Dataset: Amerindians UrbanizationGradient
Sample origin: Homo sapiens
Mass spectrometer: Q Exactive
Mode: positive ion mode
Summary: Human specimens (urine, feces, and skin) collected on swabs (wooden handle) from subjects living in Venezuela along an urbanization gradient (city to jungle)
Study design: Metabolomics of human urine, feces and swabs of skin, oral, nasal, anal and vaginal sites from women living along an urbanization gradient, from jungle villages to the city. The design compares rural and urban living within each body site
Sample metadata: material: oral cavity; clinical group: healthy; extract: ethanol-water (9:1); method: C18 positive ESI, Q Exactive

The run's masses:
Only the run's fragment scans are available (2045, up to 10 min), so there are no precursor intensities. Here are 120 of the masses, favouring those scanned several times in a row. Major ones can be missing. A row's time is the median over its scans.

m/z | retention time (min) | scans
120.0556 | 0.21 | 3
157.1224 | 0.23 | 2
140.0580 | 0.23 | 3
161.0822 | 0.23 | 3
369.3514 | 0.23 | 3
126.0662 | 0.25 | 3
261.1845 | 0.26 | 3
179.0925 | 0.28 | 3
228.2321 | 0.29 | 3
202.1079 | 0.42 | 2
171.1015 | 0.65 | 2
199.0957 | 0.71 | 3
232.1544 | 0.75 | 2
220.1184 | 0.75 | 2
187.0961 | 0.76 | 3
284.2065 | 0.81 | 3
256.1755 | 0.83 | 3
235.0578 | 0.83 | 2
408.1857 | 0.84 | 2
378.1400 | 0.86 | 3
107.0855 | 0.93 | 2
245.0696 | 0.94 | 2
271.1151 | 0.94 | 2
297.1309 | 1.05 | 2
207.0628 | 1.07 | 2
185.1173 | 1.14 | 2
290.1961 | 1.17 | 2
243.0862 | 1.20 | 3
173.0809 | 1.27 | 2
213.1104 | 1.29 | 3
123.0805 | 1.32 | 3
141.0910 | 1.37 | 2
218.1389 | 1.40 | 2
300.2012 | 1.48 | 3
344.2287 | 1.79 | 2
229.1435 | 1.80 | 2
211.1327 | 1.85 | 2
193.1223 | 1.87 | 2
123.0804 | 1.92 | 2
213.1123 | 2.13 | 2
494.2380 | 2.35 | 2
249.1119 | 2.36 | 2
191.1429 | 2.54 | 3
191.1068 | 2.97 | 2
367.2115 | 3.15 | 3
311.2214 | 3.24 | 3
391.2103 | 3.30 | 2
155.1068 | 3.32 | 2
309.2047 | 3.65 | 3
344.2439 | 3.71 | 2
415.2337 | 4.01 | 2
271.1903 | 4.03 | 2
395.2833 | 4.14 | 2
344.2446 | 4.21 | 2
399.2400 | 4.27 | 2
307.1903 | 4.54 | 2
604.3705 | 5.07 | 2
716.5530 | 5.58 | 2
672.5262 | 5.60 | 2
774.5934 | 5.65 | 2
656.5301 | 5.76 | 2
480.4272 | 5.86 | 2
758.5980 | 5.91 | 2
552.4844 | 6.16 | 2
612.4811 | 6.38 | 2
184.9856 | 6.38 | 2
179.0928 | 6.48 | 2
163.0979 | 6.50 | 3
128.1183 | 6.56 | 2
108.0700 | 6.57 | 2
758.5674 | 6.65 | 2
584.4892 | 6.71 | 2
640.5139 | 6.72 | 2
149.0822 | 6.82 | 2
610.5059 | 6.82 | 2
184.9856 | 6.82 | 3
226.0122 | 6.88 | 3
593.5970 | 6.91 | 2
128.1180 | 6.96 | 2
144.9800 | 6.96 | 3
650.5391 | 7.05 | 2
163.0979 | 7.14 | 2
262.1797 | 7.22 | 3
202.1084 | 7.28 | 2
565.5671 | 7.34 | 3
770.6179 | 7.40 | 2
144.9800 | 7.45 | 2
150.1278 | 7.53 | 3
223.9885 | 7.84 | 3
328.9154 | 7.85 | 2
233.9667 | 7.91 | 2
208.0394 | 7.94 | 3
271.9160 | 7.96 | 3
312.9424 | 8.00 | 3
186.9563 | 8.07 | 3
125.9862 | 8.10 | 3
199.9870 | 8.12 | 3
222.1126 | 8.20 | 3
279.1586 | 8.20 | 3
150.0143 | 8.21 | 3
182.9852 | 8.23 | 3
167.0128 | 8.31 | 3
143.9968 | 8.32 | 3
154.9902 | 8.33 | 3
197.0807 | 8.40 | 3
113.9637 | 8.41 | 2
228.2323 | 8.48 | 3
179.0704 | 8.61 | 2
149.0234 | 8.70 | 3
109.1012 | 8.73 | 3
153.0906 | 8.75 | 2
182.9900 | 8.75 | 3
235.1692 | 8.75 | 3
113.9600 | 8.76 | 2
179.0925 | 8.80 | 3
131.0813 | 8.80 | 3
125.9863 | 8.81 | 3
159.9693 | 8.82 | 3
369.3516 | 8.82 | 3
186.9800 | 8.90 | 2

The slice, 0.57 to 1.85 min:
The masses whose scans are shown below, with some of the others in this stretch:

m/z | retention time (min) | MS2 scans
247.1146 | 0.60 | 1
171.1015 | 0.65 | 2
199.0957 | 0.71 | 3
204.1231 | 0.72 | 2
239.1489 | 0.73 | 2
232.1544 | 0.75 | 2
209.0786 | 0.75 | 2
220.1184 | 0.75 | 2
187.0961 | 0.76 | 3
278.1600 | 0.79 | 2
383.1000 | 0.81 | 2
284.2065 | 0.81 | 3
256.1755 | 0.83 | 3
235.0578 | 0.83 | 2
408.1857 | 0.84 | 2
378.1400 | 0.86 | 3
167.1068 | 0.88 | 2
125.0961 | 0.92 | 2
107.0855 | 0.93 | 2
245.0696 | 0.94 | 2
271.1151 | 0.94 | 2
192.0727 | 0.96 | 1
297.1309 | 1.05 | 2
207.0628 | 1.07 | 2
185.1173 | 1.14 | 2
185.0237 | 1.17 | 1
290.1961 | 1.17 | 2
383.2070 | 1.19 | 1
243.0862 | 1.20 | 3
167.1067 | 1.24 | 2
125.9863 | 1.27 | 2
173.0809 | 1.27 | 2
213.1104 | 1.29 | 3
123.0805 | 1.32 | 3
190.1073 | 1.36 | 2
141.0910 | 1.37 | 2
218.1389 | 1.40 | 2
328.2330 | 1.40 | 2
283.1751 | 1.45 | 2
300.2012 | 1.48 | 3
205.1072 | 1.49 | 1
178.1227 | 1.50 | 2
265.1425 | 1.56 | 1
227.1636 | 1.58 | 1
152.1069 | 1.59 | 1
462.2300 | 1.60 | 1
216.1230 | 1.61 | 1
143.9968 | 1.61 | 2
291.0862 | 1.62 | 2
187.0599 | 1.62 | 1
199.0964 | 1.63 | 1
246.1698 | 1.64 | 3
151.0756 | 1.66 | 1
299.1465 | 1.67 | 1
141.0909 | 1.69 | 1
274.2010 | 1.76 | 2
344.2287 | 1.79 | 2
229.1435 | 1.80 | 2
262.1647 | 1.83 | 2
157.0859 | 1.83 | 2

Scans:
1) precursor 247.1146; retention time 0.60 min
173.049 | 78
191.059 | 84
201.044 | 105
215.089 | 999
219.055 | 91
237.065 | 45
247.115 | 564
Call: Best ion formula, uncertain: C9H20NaO6+. Another ion of the same compound would help confirm this.
Annotated peaks:
- m/z 215.089 C8H16NaO5+ loss of CH4O
- m/z 247.115 precursor

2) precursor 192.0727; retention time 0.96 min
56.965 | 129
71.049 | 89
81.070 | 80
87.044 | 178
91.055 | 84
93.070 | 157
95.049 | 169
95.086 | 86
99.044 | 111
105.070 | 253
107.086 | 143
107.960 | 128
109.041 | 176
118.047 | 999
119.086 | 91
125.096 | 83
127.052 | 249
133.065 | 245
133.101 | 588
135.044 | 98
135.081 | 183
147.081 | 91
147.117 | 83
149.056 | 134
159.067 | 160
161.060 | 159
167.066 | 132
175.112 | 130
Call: Low-mass fragments fit 119.086 C9H11+, 95.049 C6H7O+, 71.049 C4H7O+. Formula: undetermined. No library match.

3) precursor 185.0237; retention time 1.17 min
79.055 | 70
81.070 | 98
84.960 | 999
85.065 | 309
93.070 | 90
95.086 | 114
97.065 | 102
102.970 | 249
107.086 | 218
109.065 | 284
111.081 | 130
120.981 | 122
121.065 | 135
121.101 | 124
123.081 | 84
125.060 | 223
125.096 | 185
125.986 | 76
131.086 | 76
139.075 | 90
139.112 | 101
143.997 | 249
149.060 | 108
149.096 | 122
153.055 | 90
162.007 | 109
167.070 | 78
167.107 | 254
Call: Likely calcium adduct ion: CaC6H8N3Na+. This scan alone may not settle the call.

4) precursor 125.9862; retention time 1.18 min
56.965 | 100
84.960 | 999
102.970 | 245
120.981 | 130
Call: Likely calcium adduct ion: CaC3H4NO2+.

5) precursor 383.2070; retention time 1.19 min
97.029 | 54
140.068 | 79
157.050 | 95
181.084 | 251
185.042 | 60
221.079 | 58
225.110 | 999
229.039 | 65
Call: Best ion formula, uncertain: C20H31O7+. This spectrum alone may not be enough to confirm it.

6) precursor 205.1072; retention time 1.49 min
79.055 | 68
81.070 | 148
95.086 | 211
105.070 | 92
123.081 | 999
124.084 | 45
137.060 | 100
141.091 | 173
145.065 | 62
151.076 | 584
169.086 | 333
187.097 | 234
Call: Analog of Hydroxysebacic acid (O=C(O)CCCCCCC(O)CC(=O)O); mass difference -14.0157, -CH2. (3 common, 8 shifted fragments) Formula C9H16O5, [M+H]+. The scaffold is a hypothesis.
Annotated peaks:
- m/z 79.055 C6H7+
- m/z 81.070 C6H9+
- m/z 95.086 C7H11+
- m/z 105.070 C8H9+
- m/z 141.091 C8H13O2+ loss of CH2O2 + H2O
- m/z 151.076 C9H11O2+ loss of 3 H2O
- m/z 169.086 C9H13O3+ loss of 2 H2O
- m/z 187.097 C9H15O4+ loss of H2O

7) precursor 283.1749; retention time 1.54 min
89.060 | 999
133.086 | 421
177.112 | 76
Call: Hexaethylene glycol, C12H26O7, [M+H]+, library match (level 2). SMILES OCCOCCOCCOCCOCCOCCO Stereochemistry is not determined. Compound class: Organooxygen compounds.
Annotated peaks:
- m/z 89.060 C4H9O2+ (piece *CCOCCO)
- m/z 133.086 C6H13O3+ (piece *CCOCCOCCO)
- m/z 177.112 C8H17O4+ (piece *CCOCCOCCOCCO)

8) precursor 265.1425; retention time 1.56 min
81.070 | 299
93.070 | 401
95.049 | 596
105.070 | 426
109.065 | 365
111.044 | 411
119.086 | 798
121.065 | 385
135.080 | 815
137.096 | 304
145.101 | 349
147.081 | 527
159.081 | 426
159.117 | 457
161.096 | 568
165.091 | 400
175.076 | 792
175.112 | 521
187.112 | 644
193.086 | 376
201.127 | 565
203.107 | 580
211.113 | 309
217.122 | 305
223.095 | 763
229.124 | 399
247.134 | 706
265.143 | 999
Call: The ion is C15H21O4+.
Annotated peaks:
- m/z 81.070 C6H9+
- m/z 93.070 C7H9+
- m/z 95.049 C6H7O+
- m/z 105.070 C8H9+
- m/z 109.065 C7H9O+
- m/z 111.044 C6H7O2+
- m/z 119.086 C9H11+
- m/z 121.065 C8H9O+
- m/z 135.080 C9H11O+
- m/z 137.096 C9H13O+
- m/z 145.101 C11H13+
- m/z 147.081 C10H11O+
- m/z 159.081 C11H11O+
- m/z 159.117 C12H15+
- m/z 161.096 C11H13O+
- m/z 165.091 C10H13O2+
- m/z 175.076 C11H11O2+ loss of C4H10O2
- m/z 175.112 C12H15O+ loss of C3H6O3
- m/z 187.112 C13H15O+ loss of C2H6O3
- m/z 193.086 C11H13O3+ loss of C4H8O
- m/z 201.127 C14H17O+ loss of CH2O2 + H2O
- m/z 203.107 C13H15O2+ loss of C2H6O2
- m/z 211.113 C15H15O+ loss of 3 H2O
- m/z 217.122 C14H17O2+ loss of CH4O2
- m/z 247.134 C15H19O3+ loss of H2O
- m/z 265.143 precursor

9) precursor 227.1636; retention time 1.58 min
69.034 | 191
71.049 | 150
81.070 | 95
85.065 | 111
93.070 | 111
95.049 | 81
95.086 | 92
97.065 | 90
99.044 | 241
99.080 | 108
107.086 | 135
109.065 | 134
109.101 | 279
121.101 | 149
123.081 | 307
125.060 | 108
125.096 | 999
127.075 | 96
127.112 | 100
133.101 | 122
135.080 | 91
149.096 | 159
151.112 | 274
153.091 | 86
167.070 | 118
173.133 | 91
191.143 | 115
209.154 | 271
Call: Likely formula C13H22O3 ([M+H]+, ion C13H23O3+).
Annotated peaks:
- m/z 69.034 C4H5O+
- m/z 71.049 C4H7O+
- m/z 81.070 C6H9+
- m/z 85.065 C5H9O+
- m/z 93.070 C7H9+
- m/z 95.049 C6H7O+
- m/z 95.086 C7H11+
- m/z 97.065 C6H9O+
- m/z 99.044 C5H7O2+
- m/z 99.080 C6H11O+
- m/z 107.086 C8H11+
- m/z 109.065 C7H9O+
- m/z 109.101 C8H13+
- m/z 125.060 C7H9O2+
- m/z 127.075 C7H11O2+
- m/z 127.112 C8H15O+
- m/z 133.101 C10H13+
- m/z 149.096 C10H13O+
- m/z 151.112 C10H15O+ loss of C3H8O2
- m/z 153.091 C9H13O2+ loss of C4H10O
- m/z 173.133 C13H17+ loss of 3 H2O
- m/z 191.143 C13H19O+ loss of 2 H2O
- m/z 209.154 C13H21O2+ loss of H2O

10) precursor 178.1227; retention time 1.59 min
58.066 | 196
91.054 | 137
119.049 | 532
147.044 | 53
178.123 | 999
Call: The ion is C11H16NO+.
Chance of each structure for C11H16NO [M]+:
- (2-formylphenyl)methyl-trimethylazanium, C[N+](C)(C)Cc1ccccc1C=O (0.16)
- trimethyl(phenacyl)azanium, C[N+](C)(C)CC(=O)c1ccccc1 (0.09)
- (3-formylphenyl)methyl-trimethylazanium, C[N+](C)(C)Cc1cccc(C=O)c1 (0.06)
- not listed (0.69)
Annotated peaks:
- m/z 58.066 C3H8N+
- m/z 91.054 C7H7+ loss of C4H9NO
- m/z 119.049 C8H7O+ loss of C3H9N
- m/z 178.123 precursor

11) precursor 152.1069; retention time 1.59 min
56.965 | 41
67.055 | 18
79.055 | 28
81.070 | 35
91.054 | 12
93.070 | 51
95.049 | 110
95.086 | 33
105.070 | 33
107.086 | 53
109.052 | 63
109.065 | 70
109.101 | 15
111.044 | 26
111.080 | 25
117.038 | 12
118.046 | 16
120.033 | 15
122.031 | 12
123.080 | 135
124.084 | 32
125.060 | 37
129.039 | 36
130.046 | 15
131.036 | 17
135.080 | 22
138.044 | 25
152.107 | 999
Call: Likely formula C9H13NO ([M+H]+, ion C9H14NO+).
Annotated peaks:
- m/z 67.055 C5H7+ loss of C4H7NO
- m/z 79.055 C6H7+ loss of C3H7NO
- m/z 81.070 C6H9+ loss of C3H5NO
- m/z 91.054 C7H7+ loss of C2H7NO
- m/z 93.070 C7H9+ loss of C2H5NO
- m/z 95.049 C6H7O+ loss of C3H7N
- m/z 95.086 C7H11+ loss of C2H3NO
- m/z 105.070 C8H9+ loss of CH5NO
- m/z 107.086 C8H11+ loss of CH3NO
- m/z 109.052 C6H7NO+•
- m/z 109.065 C7H9O+ loss of C2H5N
- m/z 109.101 C8H13+ loss of HNCO
- m/z 111.080 C7H11O+ loss of C2H3N
- m/z 135.080 C9H11O+ loss of NH3
- m/z 152.107 precursor

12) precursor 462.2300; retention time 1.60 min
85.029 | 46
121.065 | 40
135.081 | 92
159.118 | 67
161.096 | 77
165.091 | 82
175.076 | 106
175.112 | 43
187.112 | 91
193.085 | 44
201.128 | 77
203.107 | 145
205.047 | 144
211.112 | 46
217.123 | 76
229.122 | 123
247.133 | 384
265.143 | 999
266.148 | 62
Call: Likely formula C21H32O10 ([M+NH4]+, ion C21H36NO10+). Class: Prenol lipids.
Chance of each structure for C21H32O10 [M+NH4]+:
- dihydrophaseic acid 4-O-glucoside, CC(C=CC1(O)C2(C)COC1(C)CC(OC1OC(CO)C(O)C(O)C1O)C2)=CC(=O)O (0.27)
- CC1C2(OC3OC(CO)C(O)C(O)C3O)CC34CC(=O)OC3(CC(O)C4C)C1(C)CO2 (0.05)
- not listed (0.68)
Annotated peaks:
- m/z 85.029 C4H5O2+
- m/z 121.065 C8H9O+
- m/z 135.081 C9H11O+
- m/z 159.118 C12H15+
- m/z 161.096 C11H13O+
- m/z 165.091 C10H13O2+
- m/z 175.076 C11H11O2+
- m/z 175.112 C12H15O+
- m/z 187.112 C13H15O+
- m/z 193.085 C11H13O3+
- m/z 201.128 C14H17O+
- m/z 203.107 C13H15O2+
- m/z 211.112 C15H15O+
- m/z 217.123 C14H17O2+
- m/z 229.122 C15H17O2+
- m/z 247.133 C15H19O3+
- m/z 265.143 C15H21O4+

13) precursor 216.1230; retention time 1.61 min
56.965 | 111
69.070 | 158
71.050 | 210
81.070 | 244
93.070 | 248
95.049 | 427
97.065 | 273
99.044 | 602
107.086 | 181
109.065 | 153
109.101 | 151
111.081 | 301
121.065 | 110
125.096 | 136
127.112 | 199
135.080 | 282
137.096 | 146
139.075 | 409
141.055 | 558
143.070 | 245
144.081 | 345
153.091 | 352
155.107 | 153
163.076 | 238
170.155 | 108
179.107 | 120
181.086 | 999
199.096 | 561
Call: The ion is C10H18NO4+.
Annotated peaks:
- m/z 69.070 C5H9+
- m/z 71.050 C4H7O+
- m/z 81.070 C6H9+
- m/z 93.070 C7H9+
- m/z 95.049 C6H7O+
- m/z 97.065 C6H9O+
- m/z 99.044 C5H7O2+
- m/z 107.086 C8H11+
- m/z 109.065 C7H9O+
- m/z 109.101 C8H13+
- m/z 111.081 C7H11O+
- m/z 121.065 C8H9O+
- m/z 127.112 C8H15O+ loss of C2H3NO3
- m/z 135.080 C9H11O+
- m/z 137.096 C9H13O+ loss of CH5NO3
- m/z 139.075 C8H11O2+ loss of C2H7NO2
- m/z 141.055 C7H9O3+ loss of C3H9NO
- m/z 143.070 C7H11O3+ loss of C3H7NO
- m/z 153.091 C9H13O2+ loss of CH5NO2
- m/z 155.107 C9H15O2+ loss of CH3NO2
- m/z 163.076 C10H11O2+ loss of 2 H2O + NH3
- m/z 181.086 C10H13O3+ loss of H2O + NH3
- m/z 199.096 C10H15O4+ loss of NH3

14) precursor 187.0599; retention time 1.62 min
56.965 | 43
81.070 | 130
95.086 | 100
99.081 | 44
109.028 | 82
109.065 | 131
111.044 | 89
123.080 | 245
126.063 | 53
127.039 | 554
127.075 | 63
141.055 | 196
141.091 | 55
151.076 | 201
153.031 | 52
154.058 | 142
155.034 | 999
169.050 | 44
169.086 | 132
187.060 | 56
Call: Likely formula C8H10O5 ([M+H]+, ion C8H11O5+).
Chance of each structure for C8H10O5 [M+H]+:
- 5,6-dimethoxybenzene-1,2,4-triol, COc1c(O)cc(O)c(O)c1OC (0.08)
- 3,6-dimethoxybenzene-1,2,4-triol, COc1cc(O)c(OC)c(O)c1O (in silico) (0.07)
- 2,4-dimethoxybenzene-1,3,5-triol, COc1c(O)cc(O)c(OC)c1O (0.04)
- 4R-Talactone B, COC(=O)CC1=C(O)C(=O)OC1C (0.04)
- not listed (0.77)
Annotated peaks:
- m/z 81.070 C6H9+
- m/z 99.081 C6H11O+ loss of C2O4
- m/z 109.028 C6H5O2+ loss of C2H6O3
- m/z 109.065 C7H9O+ loss of CH2O4
- m/z 111.044 C6H7O2+ loss of C2H4O3
- m/z 127.039 C6H7O3+ loss of C2H4O2
- m/z 141.055 C7H9O3+ loss of CH2O2
- m/z 155.034 C7H7O4+ loss of CH4O
- m/z 169.050 C8H9O4+ loss of H2O
- m/z 187.060 precursor

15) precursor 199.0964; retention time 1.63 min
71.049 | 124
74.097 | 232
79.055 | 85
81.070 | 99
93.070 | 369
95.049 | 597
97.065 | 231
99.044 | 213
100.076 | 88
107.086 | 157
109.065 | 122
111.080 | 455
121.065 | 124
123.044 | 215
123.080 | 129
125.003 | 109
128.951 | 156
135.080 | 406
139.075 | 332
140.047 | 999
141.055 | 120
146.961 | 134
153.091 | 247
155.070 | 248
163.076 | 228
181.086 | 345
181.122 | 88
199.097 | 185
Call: The ion is C10H15O4+.
Annotated peaks:
- m/z 71.049 C4H7O+
- m/z 79.055 C6H7+
- m/z 81.070 C6H9+
- m/z 93.070 C7H9+
- m/z 95.049 C6H7O+
- m/z 97.065 C6H9O+
- m/z 99.044 C5H7O2+
- m/z 107.086 C8H11+ loss of C2H4O4
- m/z 109.065 C7H9O+ loss of C3H6O3
- m/z 111.080 C7H11O+ loss of C3H4O3
- m/z 121.065 C8H9O+ loss of C2H6O3
- m/z 123.044 C7H7O2+ loss of C3H8O2
- m/z 135.080 C9H11O+ loss of CH2O2 + H2O
- m/z 139.075 C8H11O2+ loss of C2H4O2
- m/z 140.047 C7H8O3+•
- m/z 141.055 C7H9O3+ loss of C3H6O
- m/z 153.091 C9H13O2+ loss of CH2O2
- m/z 155.070 C8H11O3+ loss of C2H4O
- m/z 163.076 C10H11O2+ loss of 2 H2O
- m/z 181.086 C10H13O3+ loss of H2O
- m/z 199.097 precursor

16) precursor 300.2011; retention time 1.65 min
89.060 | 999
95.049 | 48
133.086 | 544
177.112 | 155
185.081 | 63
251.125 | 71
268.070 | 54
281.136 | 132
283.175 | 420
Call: Appears at about the same time as scan 7, and the two masses fit one molecule, C12H26O7, as [M+H]+ there and [M+NH4]+ here. Best structure, with high confidence: Hexaethylene glycol, OCCOCCOCCOCCOCCOCCO (C12H26O7, [M+NH4]+). Class: Organooxygen compounds.
Chance of each structure for C12H26O7 [M+NH4]+:
- Hexaethylene glycol, OCCOCCOCCOCCOCCOCCO (0.91)
- not listed (0.09)
Annotated peaks:
- m/z 89.060 C4H9O2+ (piece *CCOCCO)
- m/z 95.049 C6H7O+
- m/z 133.086 C6H13O3+ (piece *CCOCCOCCO)
- m/z 283.175 C12H27O7+ loss of NH3

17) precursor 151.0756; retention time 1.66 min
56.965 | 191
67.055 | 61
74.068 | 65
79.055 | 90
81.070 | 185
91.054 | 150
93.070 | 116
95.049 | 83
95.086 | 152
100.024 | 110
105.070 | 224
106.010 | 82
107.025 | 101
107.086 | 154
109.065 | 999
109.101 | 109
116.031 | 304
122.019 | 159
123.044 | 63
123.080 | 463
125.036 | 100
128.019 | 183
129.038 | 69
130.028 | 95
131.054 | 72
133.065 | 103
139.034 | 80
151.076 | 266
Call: The ion is C9H11O2+.
Annotated peaks:
- m/z 67.055 C5H7+ loss of C4H4O2
- m/z 79.055 C6H7+ loss of C3H4O2
- m/z 81.070 C6H9+ loss of C3H2O2
- m/z 91.054 C7H7+ loss of C2H4O2
- m/z 93.070 C7H9+ loss of C2H2O2
- m/z 95.049 C6H7O+ loss of C3H4O
- m/z 95.086 C7H11+ loss of C2O2
- m/z 105.070 C8H9+ loss of CH2O2
- m/z 107.086 C8H11+ loss of CO2
- m/z 109.065 C7H9O+ loss of C2H2O
- m/z 123.044 C7H7O2+ loss of C2H4
- m/z 133.065 C9H9O+ loss of H2O
- m/z 151.076 precursor

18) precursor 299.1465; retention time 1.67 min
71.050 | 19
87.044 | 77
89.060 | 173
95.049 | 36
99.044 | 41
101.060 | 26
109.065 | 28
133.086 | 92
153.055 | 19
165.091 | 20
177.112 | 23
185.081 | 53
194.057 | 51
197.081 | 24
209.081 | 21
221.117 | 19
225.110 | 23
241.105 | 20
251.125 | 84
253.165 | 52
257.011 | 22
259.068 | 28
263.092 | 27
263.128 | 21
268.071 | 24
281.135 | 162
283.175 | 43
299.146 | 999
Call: Likely formula C13H24O6 ([M+Na]+, ion C13H24NaO6+).
Annotated peaks:
- m/z 71.050 C4H7O+
- m/z 87.044 C4H7O2+
- m/z 89.060 C4H9O2+
- m/z 95.049 C6H7O+
- m/z 99.044 C5H7O2+
- m/z 101.060 C5H9O2+
- m/z 109.065 C7H9O+
- m/z 133.086 C6H13O3+
- m/z 153.055 C8H9O3+
- m/z 165.091 C10H13O2+
- m/z 177.112 C8H17O4+
- m/z 185.081 C9H13O4+
- m/z 197.081 C10H13O4+
- m/z 221.117 C13H17O3+
- m/z 225.110 C10H18NaO4+ loss of C3H6O2
- m/z 241.105 C10H18NaO5+ loss of C3H6O
- m/z 251.125 C12H20NaO4+ loss of CH4O2
- m/z 281.135 C13H22NaO5+ loss of H2O
- m/z 299.146 precursor

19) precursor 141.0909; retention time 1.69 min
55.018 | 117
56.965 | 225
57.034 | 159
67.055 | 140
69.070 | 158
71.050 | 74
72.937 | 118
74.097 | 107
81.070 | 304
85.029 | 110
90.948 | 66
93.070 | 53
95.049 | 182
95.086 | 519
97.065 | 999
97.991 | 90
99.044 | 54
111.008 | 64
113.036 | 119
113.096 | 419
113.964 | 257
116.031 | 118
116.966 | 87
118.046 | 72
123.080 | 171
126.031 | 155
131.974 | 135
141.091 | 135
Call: The ion is C8H13O2+.
Chance of each structure for C8H12O2 [M+H]+:
- 3,5,5-Trimethyl-1,2-cyclopentanedione, CC1CC(C)(C)C(=O)C1=O (0.08)
- Dimedone, CC1(C)CC(=O)CC(=O)C1 (0.07)
- 4-propan-2-ylcyclopentane-1,3-dione, CC(C)C1CC(=O)CC1=O (0.04)
- 3-ethyl-4-methylcyclopentane-1,2-dione, CCC1C(=O)C(=O)CC1C (0.04)
- Vinylcyclohexene dioxide, C1CC2OC2CC1C1CO1 (0.04)
- not listed (0.73)
Annotated peaks:
- m/z 55.018 C3H3O+ loss of C5H10O
- m/z 57.034 C3H5O+ loss of C5H8O
- m/z 67.055 C5H7+ loss of C3H6O2
- m/z 69.070 C5H9+ loss of C3H4O2
- m/z 71.050 C4H7O+ loss of C4H6O
- m/z 81.070 C6H9+ loss of C2H4O2
- m/z 85.029 C4H5O2+ loss of C4H8
- m/z 93.070 C7H9+ loss of CH4O2
- m/z 95.049 C6H7O+ loss of C2H6O
- m/z 95.086 C7H11+ loss of CH2O2
- m/z 97.065 C6H9O+ loss of C2H4O
- m/z 99.044 C5H7O2+ loss of C3H6
- m/z 113.096 C7H13O+ loss of CO
- m/z 141.091 precursor

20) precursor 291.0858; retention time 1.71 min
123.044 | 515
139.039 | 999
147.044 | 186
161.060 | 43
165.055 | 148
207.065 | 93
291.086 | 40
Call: Level 2: epicatechin | C15H14O6 | [M+H]+ | Oc1cc(O)c2c(c1)OC(c1ccc(O)c(O)c1)C(O)C2 The isomer 3`,4,4`,5,7-Pentahydroxyflavan (Oc1cc(O)c2c(c1)OC(c1ccc(O)c(O)c1)CC2O) fits about as well. Compound class: Flavonoids.
Annotated peaks:
- m/z 123.044 C7H7O2+
- m/z 139.039 C7H7O3+
- m/z 147.044 C9H7O2+
- m/z 161.060 C10H9O2+
- m/z 165.055 C9H9O3+
- m/z 207.065 C11H11O4+ loss of C4H4O2
- m/z 291.086 precursor

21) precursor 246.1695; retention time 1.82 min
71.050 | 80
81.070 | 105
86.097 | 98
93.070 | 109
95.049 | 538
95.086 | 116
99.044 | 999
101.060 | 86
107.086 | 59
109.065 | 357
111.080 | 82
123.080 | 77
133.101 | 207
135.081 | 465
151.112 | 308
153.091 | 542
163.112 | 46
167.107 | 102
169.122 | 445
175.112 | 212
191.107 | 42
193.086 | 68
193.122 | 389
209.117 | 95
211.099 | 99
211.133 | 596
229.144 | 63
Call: The ion is C12H24NO4+.
Annotated peaks:
- m/z 71.050 C4H7O+
- m/z 81.070 C6H9+
- m/z 93.070 C7H9+
- m/z 95.049 C6H7O+
- m/z 95.086 C7H11+
- m/z 99.044 C5H7O2+
- m/z 101.060 C5H9O2+
- m/z 107.086 C8H11+
- m/z 109.065 C7H9O+
- m/z 111.080 C7H11O+
- m/z 133.101 C10H13+
- m/z 135.081 C9H11O+
- m/z 151.112 C10H15O+
- m/z 153.091 C9H13O2+
- m/z 163.112 C11H15O+
- m/z 167.107 C10H15O2+
- m/z 169.122 C10H17O2+ loss of C2H7NO2
- m/z 175.112 C12H15O+
- m/z 193.122 C12H17O2+ loss of 2 H2O + NH3
- m/z 211.133 C12H19O3+ loss of H2O + NH3
- m/z 229.144 C12H21O4+ loss of NH3

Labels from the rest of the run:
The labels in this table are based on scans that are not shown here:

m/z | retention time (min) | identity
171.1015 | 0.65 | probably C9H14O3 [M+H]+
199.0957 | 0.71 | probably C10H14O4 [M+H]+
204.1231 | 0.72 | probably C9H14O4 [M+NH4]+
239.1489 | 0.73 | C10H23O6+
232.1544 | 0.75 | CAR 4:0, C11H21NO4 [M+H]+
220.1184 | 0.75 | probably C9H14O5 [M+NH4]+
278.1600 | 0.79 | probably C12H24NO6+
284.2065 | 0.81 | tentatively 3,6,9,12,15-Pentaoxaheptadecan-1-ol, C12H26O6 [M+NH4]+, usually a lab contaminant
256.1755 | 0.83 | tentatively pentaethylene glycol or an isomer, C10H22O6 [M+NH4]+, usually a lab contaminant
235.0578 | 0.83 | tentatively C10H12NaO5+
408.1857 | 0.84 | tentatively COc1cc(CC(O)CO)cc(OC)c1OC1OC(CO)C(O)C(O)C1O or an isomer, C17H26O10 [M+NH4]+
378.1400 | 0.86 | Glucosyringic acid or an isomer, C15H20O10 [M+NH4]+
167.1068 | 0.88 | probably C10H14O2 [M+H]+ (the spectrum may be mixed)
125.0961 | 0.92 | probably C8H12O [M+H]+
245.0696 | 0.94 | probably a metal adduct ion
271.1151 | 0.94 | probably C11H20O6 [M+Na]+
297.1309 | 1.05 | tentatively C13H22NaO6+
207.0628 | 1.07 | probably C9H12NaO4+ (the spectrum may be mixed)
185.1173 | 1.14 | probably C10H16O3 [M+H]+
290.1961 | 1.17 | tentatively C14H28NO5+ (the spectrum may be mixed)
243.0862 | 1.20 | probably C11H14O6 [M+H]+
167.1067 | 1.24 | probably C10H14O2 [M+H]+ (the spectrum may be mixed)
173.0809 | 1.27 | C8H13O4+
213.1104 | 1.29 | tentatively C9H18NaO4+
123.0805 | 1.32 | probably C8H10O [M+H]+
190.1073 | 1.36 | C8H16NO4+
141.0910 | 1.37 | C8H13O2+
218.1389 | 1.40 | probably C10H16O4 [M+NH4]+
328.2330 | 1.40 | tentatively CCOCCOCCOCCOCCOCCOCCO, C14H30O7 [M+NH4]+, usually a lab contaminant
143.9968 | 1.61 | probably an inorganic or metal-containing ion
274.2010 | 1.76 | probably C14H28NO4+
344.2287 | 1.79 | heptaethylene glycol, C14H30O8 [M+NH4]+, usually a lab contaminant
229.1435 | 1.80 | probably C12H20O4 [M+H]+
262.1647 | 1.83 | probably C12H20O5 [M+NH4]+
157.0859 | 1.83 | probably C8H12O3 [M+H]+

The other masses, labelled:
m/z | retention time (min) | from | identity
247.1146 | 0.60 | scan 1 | tentatively C9H20NaO6+
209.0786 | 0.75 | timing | probably [M+Na]+ of the molecule that gives 204.1231 (C9H14O4)
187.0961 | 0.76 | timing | probably [M+H]+ of the molecule that gives 204.1231 (C9H14O4)
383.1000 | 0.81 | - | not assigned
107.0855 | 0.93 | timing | probably [M+H-H2O]+ of the molecule that gives 125.0961 (C8H12O)
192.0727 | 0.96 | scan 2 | not assigned
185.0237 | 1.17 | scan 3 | probably a calcium adduct ion
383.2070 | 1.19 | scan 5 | tentatively C20H31O7+
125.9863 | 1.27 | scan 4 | probably a calcium adduct ion
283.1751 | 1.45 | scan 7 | putatively Hexaethylene glycol, C12H26O7 [M+H]+, usually a lab contaminant
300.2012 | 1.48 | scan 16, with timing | probably [M+NH4]+ of the molecule that gives 283.1751 (putatively Hexaethylene glycol), usually a lab contaminant
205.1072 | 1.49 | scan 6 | probably C9H16O5 [M+H]+
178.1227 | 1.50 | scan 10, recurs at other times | C11H16NO+ (perhaps background, or a peak's tail)
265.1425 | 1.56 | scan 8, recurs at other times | C15H21O4+ (perhaps background, or a peak's tail)
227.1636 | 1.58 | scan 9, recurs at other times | probably C13H22O3 [M+H]+ (perhaps background, or a peak's tail)
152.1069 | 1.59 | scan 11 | probably C9H13NO [M+H]+
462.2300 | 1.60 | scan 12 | probably C21H32O10 [M+NH4]+
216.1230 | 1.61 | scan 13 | C10H18NO4+
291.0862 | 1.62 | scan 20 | putatively epicatechin or an isomer, C15H14O6 [M+H]+
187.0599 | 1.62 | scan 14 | probably C8H10O5 [M+H]+
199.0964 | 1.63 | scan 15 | C10H15O4+
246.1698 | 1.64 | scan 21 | C12H24NO4+
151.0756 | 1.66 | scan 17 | C9H11O2+
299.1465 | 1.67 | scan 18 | probably C13H24O6 [M+Na]+
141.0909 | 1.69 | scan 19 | C8H13O2+

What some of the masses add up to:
- At 0.72 min, 3 masses probably come from one molecule, C9H14O4: 204.1231 [M+NH4]+, 187.0961 [M+H]+ and 209.0786 [M+Na]+.
- At 0.92 min, 2 masses probably come from one molecule, C8H12O: 125.0961 [M+H]+ and 107.0855 [M+H-H2O]+.
- At 1.45 min, 2 masses probably come from one molecule, putatively Hexaethylene glycol (C12H26O7), usually a lab contaminant: 283.1751 [M+H]+ and 300.2012 [M+NH4]+.